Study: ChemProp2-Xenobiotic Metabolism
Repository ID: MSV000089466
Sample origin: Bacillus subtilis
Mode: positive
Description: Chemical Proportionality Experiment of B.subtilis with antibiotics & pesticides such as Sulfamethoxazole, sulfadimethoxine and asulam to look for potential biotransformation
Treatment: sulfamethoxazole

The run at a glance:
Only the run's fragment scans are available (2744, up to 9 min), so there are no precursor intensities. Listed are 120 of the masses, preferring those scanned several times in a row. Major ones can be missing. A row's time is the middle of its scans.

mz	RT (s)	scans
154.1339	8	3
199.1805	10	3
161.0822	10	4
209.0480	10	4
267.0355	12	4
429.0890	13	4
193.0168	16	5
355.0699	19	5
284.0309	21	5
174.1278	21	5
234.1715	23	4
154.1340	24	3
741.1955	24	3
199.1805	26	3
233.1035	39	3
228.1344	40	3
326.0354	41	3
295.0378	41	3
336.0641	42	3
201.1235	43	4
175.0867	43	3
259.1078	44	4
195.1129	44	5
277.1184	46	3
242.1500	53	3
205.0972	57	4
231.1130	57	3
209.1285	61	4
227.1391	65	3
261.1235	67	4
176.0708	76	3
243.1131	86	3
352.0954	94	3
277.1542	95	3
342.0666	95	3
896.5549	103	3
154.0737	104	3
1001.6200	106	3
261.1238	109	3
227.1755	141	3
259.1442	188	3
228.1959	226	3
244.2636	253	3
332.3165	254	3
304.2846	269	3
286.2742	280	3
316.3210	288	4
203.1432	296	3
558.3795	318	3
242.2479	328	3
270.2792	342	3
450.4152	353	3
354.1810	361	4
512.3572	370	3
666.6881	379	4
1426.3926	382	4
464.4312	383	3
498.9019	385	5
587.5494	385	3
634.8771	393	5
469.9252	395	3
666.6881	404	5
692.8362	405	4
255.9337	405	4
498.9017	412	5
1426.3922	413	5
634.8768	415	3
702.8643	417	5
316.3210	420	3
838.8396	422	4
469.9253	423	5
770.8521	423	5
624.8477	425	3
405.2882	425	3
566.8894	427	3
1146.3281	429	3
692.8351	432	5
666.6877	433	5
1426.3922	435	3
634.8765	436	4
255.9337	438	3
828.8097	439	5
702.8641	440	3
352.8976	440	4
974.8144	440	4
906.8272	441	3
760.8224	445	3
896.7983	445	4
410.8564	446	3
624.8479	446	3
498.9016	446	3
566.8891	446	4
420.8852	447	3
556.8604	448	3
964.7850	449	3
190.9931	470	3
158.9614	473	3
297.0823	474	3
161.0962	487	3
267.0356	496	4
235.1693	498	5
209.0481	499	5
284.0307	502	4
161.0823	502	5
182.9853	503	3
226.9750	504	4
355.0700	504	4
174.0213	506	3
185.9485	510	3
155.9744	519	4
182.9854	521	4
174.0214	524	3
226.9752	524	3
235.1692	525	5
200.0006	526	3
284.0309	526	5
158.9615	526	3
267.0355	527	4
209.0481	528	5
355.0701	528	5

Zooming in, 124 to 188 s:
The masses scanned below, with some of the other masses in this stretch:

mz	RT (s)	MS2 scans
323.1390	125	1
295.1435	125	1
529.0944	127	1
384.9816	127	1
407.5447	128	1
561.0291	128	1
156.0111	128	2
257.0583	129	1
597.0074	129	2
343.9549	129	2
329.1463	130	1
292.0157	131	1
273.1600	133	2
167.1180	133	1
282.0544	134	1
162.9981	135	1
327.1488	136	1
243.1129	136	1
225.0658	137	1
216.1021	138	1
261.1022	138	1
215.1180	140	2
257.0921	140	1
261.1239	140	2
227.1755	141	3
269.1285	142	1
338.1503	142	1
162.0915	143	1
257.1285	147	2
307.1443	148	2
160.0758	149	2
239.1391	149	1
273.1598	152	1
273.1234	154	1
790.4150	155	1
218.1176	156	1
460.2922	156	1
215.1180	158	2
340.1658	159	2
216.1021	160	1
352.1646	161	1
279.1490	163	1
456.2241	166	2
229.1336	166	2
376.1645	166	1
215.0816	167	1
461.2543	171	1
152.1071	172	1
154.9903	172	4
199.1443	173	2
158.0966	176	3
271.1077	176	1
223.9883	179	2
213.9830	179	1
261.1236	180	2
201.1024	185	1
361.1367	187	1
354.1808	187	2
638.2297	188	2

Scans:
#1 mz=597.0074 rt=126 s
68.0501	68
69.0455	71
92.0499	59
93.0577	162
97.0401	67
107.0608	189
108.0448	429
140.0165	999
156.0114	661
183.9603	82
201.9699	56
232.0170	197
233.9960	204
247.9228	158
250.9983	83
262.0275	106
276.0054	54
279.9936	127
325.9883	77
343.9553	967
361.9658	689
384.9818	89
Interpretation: By mass alone: 108.0448 C6H6NO+, 107.0608 C6H7N2+, 97.0401 C4H5N2O+, 92.0499 C6H6N+, 68.0501 C4H6N+. No formula scored well. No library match.

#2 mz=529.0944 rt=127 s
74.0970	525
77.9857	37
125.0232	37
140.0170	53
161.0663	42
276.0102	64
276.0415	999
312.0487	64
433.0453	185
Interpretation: Ion C20H22N6NaO6S2+, likely [2M+Na]+ of C10H11N3O3S; structure open. This ion alone may not settle the call. Estimated probability 0.84.

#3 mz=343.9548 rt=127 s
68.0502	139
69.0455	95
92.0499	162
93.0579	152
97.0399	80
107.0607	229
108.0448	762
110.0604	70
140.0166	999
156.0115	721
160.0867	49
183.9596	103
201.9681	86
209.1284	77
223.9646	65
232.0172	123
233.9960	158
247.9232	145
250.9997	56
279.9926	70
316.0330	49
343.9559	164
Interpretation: By mass alone: 110.0604 C6H8NO+, 108.0448 C6H6NO+, 107.0607 C6H7N2+, 97.0399 C4H5N2O+, 92.0499 C6H6N+. No formula scored well. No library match.

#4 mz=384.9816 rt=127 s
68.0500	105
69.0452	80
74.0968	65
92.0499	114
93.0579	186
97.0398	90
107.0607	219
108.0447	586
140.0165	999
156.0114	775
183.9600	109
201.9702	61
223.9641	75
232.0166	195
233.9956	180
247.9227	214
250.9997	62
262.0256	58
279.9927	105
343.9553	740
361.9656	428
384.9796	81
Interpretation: By mass alone: 108.0447 C6H6NO+, 107.0607 C6H7N2+, 97.0398 C4H5N2O+, 92.0499 C6H6N+, 68.0500 C4H6N+. Candidate ion formulas, none certain: C15H11Cl2N2O4S+ 0.08. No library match.

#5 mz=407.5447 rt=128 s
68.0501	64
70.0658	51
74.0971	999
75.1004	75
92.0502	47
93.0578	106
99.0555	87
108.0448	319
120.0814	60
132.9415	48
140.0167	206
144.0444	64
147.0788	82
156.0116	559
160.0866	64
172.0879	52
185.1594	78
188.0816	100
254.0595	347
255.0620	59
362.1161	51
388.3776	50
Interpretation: By mass alone: 144.0444 C9H6NO+, 120.0814 C8H10N+, 108.0448 C6H6NO+, 99.0555 C4H7N2O+. No formula scored well. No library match.

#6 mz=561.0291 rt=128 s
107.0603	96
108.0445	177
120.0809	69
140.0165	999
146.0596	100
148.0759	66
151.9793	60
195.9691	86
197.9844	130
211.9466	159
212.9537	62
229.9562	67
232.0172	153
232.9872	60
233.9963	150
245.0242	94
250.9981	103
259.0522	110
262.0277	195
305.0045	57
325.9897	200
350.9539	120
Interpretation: By mass alone: 120.0809 C8H10N+, 108.0445 C6H6NO+, 107.0603 C6H7N2+. No formula scored well. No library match.

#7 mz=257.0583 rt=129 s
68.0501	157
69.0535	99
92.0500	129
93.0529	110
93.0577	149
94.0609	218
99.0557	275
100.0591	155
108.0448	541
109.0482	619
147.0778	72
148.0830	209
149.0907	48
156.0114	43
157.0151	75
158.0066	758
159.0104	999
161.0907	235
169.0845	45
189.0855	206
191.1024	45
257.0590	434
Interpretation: By mass alone: 108.0448 C6H6NO+, 99.0557 C4H7N2O+, 92.0500 C6H6N+. No formula scored well. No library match.

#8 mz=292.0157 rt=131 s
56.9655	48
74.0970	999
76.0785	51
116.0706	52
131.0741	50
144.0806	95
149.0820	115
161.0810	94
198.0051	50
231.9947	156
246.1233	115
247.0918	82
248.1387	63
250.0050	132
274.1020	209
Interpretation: Comes out with scan 2, and together they fit one molecule, C10H11N3O3S, as [2M+Na]+ there and [M+K]+ here. The ion is then C10H11KN3O3S+.

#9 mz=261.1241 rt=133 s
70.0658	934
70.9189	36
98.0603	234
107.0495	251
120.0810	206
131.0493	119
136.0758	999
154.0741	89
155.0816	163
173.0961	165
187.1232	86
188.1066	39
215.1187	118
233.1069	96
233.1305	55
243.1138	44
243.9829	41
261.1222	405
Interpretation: Mass differences fit CH2O2 to 215.1187. [M+H]+ of C14H16N2O3; probably cyclo(tyrosyl-prolyl), O=C1NC(Cc2ccc(O)cc2)C(=O)N2CCCC12 or a near isomer. Estimated probability 0.85.

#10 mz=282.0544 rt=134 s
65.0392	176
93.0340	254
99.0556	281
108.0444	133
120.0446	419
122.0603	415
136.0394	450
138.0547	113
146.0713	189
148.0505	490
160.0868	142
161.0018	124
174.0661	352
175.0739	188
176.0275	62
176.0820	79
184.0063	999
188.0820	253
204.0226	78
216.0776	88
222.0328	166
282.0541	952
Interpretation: Mass differences fit C2H4O2 to 222.0328. Likely N-[4-[(5-methyl-1,2-oxazol-3-yl)sulfamoyl]phenyl]formamide, Cc1cc(NS(=O)(=O)c2ccc(NC=O)cc2)no1 (C11H11N3O4S, [M+H]+). Estimated probability 0.75.
Structure candidates for C11H11N3O4S [M+H]+, most likely first: 0.75 N-[4-[(5-methyl-1,2-oxazol-3-yl)sulfamoyl]phenyl]formamide, Cc1cc(NS(=O)(=O)c2ccc(NC=O)cc2)no1 | 0.25 none of these

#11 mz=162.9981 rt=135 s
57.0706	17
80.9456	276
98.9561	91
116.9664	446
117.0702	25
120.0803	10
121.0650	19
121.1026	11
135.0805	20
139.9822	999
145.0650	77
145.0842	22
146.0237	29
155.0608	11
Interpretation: Reads as inorganic or metal-containing ion. Estimated probability 0.80.

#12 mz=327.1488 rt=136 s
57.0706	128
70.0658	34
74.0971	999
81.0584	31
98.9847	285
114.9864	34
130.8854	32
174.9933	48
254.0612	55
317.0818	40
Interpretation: By mass alone: 74.0971 C4H12N+. Candidate ion formulas, none certain: C22H19N2O+ 0.15. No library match.

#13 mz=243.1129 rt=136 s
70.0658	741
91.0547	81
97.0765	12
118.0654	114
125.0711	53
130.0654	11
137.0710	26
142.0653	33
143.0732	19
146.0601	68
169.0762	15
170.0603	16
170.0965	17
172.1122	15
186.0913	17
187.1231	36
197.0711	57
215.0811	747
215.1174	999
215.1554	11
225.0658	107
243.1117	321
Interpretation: Comes out with scan 9, and the two masses fit one molecule, C14H16N2O3, as [M+H]+ there and [M+H-H2O]+ here. The ion is then C14H15N2O2+.
Structure candidates, most likely first: 0.47 O=C1NC(=Cc2ccccc2)C(=O)N2CCCC12 as [M+H]+ | 0.04 O=C1NC(C(O)c2ccccc2)C(=O)N2CCCC12 as [M+H-H2O]+ | 0.49 none of these

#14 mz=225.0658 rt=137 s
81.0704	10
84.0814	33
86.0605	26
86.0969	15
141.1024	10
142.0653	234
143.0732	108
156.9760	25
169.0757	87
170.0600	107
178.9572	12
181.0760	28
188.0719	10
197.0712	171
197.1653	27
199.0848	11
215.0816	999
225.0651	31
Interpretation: Mass differences fit CO to 197.0712. By mass alone: 142.0653 C10H8N+. No formula scored well. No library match.

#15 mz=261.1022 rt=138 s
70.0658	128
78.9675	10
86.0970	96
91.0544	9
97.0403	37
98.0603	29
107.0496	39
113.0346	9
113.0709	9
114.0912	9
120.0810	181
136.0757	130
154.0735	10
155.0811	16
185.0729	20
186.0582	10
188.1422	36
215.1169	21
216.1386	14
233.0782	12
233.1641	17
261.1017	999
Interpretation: By mass alone: 136.0757 C8H10NO+, 120.0810 C8H10N+, 107.0496 C7H7O+, 98.0603 C5H8NO+, 86.0970 C5H12N+. No formula scored well. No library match.

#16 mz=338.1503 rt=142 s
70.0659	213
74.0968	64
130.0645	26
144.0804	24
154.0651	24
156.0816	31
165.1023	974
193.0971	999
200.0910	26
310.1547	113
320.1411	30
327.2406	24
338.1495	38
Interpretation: Ion C19H20N3O3+, likely [M+H]+ of C19H19N3O3; structure open. Estimated probability 0.84.

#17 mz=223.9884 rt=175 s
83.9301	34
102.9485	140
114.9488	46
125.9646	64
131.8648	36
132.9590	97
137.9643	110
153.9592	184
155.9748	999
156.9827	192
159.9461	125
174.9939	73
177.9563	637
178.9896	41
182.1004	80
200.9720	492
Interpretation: Reads as inorganic or metal-containing ion. Estimated probability 0.80.

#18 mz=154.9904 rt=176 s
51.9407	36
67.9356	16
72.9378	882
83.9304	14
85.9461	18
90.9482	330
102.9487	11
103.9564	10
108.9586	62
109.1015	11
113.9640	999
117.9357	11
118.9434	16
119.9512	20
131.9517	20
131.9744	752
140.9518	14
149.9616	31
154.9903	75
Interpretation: Reads as inorganic or metal-containing ion. Estimated probability 0.80.

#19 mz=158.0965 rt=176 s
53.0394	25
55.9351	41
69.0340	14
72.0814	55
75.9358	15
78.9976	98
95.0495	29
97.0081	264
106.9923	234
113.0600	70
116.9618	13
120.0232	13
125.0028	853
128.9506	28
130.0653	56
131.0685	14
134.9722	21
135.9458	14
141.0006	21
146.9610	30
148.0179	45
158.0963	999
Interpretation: By mass alone: 130.0653 C9H8N+. No formula scored well. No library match.

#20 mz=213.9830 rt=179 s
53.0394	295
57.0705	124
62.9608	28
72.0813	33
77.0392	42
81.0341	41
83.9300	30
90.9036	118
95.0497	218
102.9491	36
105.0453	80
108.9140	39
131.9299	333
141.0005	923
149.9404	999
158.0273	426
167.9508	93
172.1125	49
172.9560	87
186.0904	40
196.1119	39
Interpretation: No formula scored well. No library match.

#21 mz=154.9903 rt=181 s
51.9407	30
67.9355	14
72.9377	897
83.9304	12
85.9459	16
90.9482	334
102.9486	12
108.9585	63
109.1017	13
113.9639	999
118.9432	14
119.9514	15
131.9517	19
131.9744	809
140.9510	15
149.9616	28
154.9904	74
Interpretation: Reads as inorganic or metal-containing ion. Estimated probability 0.80.

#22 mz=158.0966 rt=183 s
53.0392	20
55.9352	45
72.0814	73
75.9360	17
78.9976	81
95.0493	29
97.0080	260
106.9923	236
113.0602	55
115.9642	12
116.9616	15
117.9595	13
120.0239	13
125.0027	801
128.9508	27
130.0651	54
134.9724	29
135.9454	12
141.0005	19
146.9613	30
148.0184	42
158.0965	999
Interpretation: Ion formula probably C11H12N+. May be an in-source fragment. Much of the strong signal is not assigned to this ion.

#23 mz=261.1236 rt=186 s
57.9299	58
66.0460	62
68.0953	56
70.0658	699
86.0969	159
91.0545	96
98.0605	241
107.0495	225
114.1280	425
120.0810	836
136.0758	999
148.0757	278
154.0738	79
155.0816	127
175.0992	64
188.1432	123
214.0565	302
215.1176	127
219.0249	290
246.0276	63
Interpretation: Mass differences fit CH2O2 to 215.1176. [M+H]+ of C14H16N2O3; probably cyclo(tyrosyl-prolyl), O=C1NC(Cc2ccc(O)cc2)C(=O)N2CCCC12 or a near isomer. Estimated probability 0.80.

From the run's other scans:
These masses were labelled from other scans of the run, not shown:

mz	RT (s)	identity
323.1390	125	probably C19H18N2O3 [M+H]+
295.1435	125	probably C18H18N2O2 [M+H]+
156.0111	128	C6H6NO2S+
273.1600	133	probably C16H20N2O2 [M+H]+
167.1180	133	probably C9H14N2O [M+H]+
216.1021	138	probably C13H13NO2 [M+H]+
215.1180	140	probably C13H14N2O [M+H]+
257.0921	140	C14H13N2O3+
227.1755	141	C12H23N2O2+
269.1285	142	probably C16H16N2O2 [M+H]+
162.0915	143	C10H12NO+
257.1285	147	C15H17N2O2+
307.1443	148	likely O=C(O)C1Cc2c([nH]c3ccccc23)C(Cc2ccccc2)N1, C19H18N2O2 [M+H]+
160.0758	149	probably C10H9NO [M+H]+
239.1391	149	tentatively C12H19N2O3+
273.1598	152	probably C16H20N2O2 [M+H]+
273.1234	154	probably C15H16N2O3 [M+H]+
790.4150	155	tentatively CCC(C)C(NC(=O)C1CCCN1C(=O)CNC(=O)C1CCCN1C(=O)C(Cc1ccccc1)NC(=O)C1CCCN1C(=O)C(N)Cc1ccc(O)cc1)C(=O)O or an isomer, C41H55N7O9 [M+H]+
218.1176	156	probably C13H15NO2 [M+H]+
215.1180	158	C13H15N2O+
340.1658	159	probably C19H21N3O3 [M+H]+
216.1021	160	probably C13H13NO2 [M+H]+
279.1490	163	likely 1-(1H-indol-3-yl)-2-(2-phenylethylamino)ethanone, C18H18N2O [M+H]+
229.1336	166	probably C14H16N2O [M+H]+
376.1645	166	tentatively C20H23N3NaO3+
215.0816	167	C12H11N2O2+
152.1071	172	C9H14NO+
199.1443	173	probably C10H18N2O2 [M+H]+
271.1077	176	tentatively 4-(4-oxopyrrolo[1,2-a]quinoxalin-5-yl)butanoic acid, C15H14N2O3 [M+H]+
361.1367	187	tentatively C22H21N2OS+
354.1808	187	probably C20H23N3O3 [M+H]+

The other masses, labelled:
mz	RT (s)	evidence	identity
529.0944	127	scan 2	probably C10H11N3O3S [2M+Na]+
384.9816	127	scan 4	not assigned
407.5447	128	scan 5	not assigned
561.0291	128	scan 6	not assigned
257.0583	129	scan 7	not assigned
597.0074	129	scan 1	not assigned
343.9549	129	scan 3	not assigned
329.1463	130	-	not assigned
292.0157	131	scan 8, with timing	probably [M+K]+ of the molecule that gives 529.0944 (C10H11N3O3S)
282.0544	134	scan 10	likely N-[4-[(5-methyl-1,2-oxazol-3-yl)sulfamoyl]phenyl]formamide, C11H11N3O4S [M+H]+
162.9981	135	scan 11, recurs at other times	probably an inorganic or metal-containing ion (perhaps background, or a peak's tail)
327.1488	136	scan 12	not assigned
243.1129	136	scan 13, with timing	probably [M+H-H2O]+ of the molecule that gives 261.1239 (likely cyclo(tyrosyl-prolyl) or an isomer)
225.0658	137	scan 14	not assigned
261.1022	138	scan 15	not assigned
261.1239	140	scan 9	likely cyclo(tyrosyl-prolyl) or an isomer, C14H16N2O3 [M+H]+
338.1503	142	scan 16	probably C19H19N3O3 [M+H]+
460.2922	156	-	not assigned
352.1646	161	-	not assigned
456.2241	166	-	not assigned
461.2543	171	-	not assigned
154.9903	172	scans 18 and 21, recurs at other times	probably an inorganic or metal-containing ion (perhaps background, or a peak's tail)
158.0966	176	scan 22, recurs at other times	tentatively C11H12N+ (the spectrum may be mixed) (perhaps background, or a peak's tail)
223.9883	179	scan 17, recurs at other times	probably an inorganic or metal-containing ion (perhaps background, or a peak's tail)
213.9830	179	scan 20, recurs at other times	not assigned (perhaps background, or a peak's tail)
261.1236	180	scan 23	likely cyclo(tyrosyl-prolyl) or an isomer, C14H16N2O3 [M+H]+
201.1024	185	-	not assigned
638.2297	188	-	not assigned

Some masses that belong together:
- At 127 s, 2 masses probably come from one molecule, C10H11N3O3S: 529.0944 [2M+Na]+ and 292.0157 [M+K]+.
- At 140 s, 2 masses probably come from one molecule, likely cyclo(tyrosyl-prolyl) or an isomer (C14H16N2O3): 261.1239 [M+H]+ and 243.1129 [M+H-H2O]+.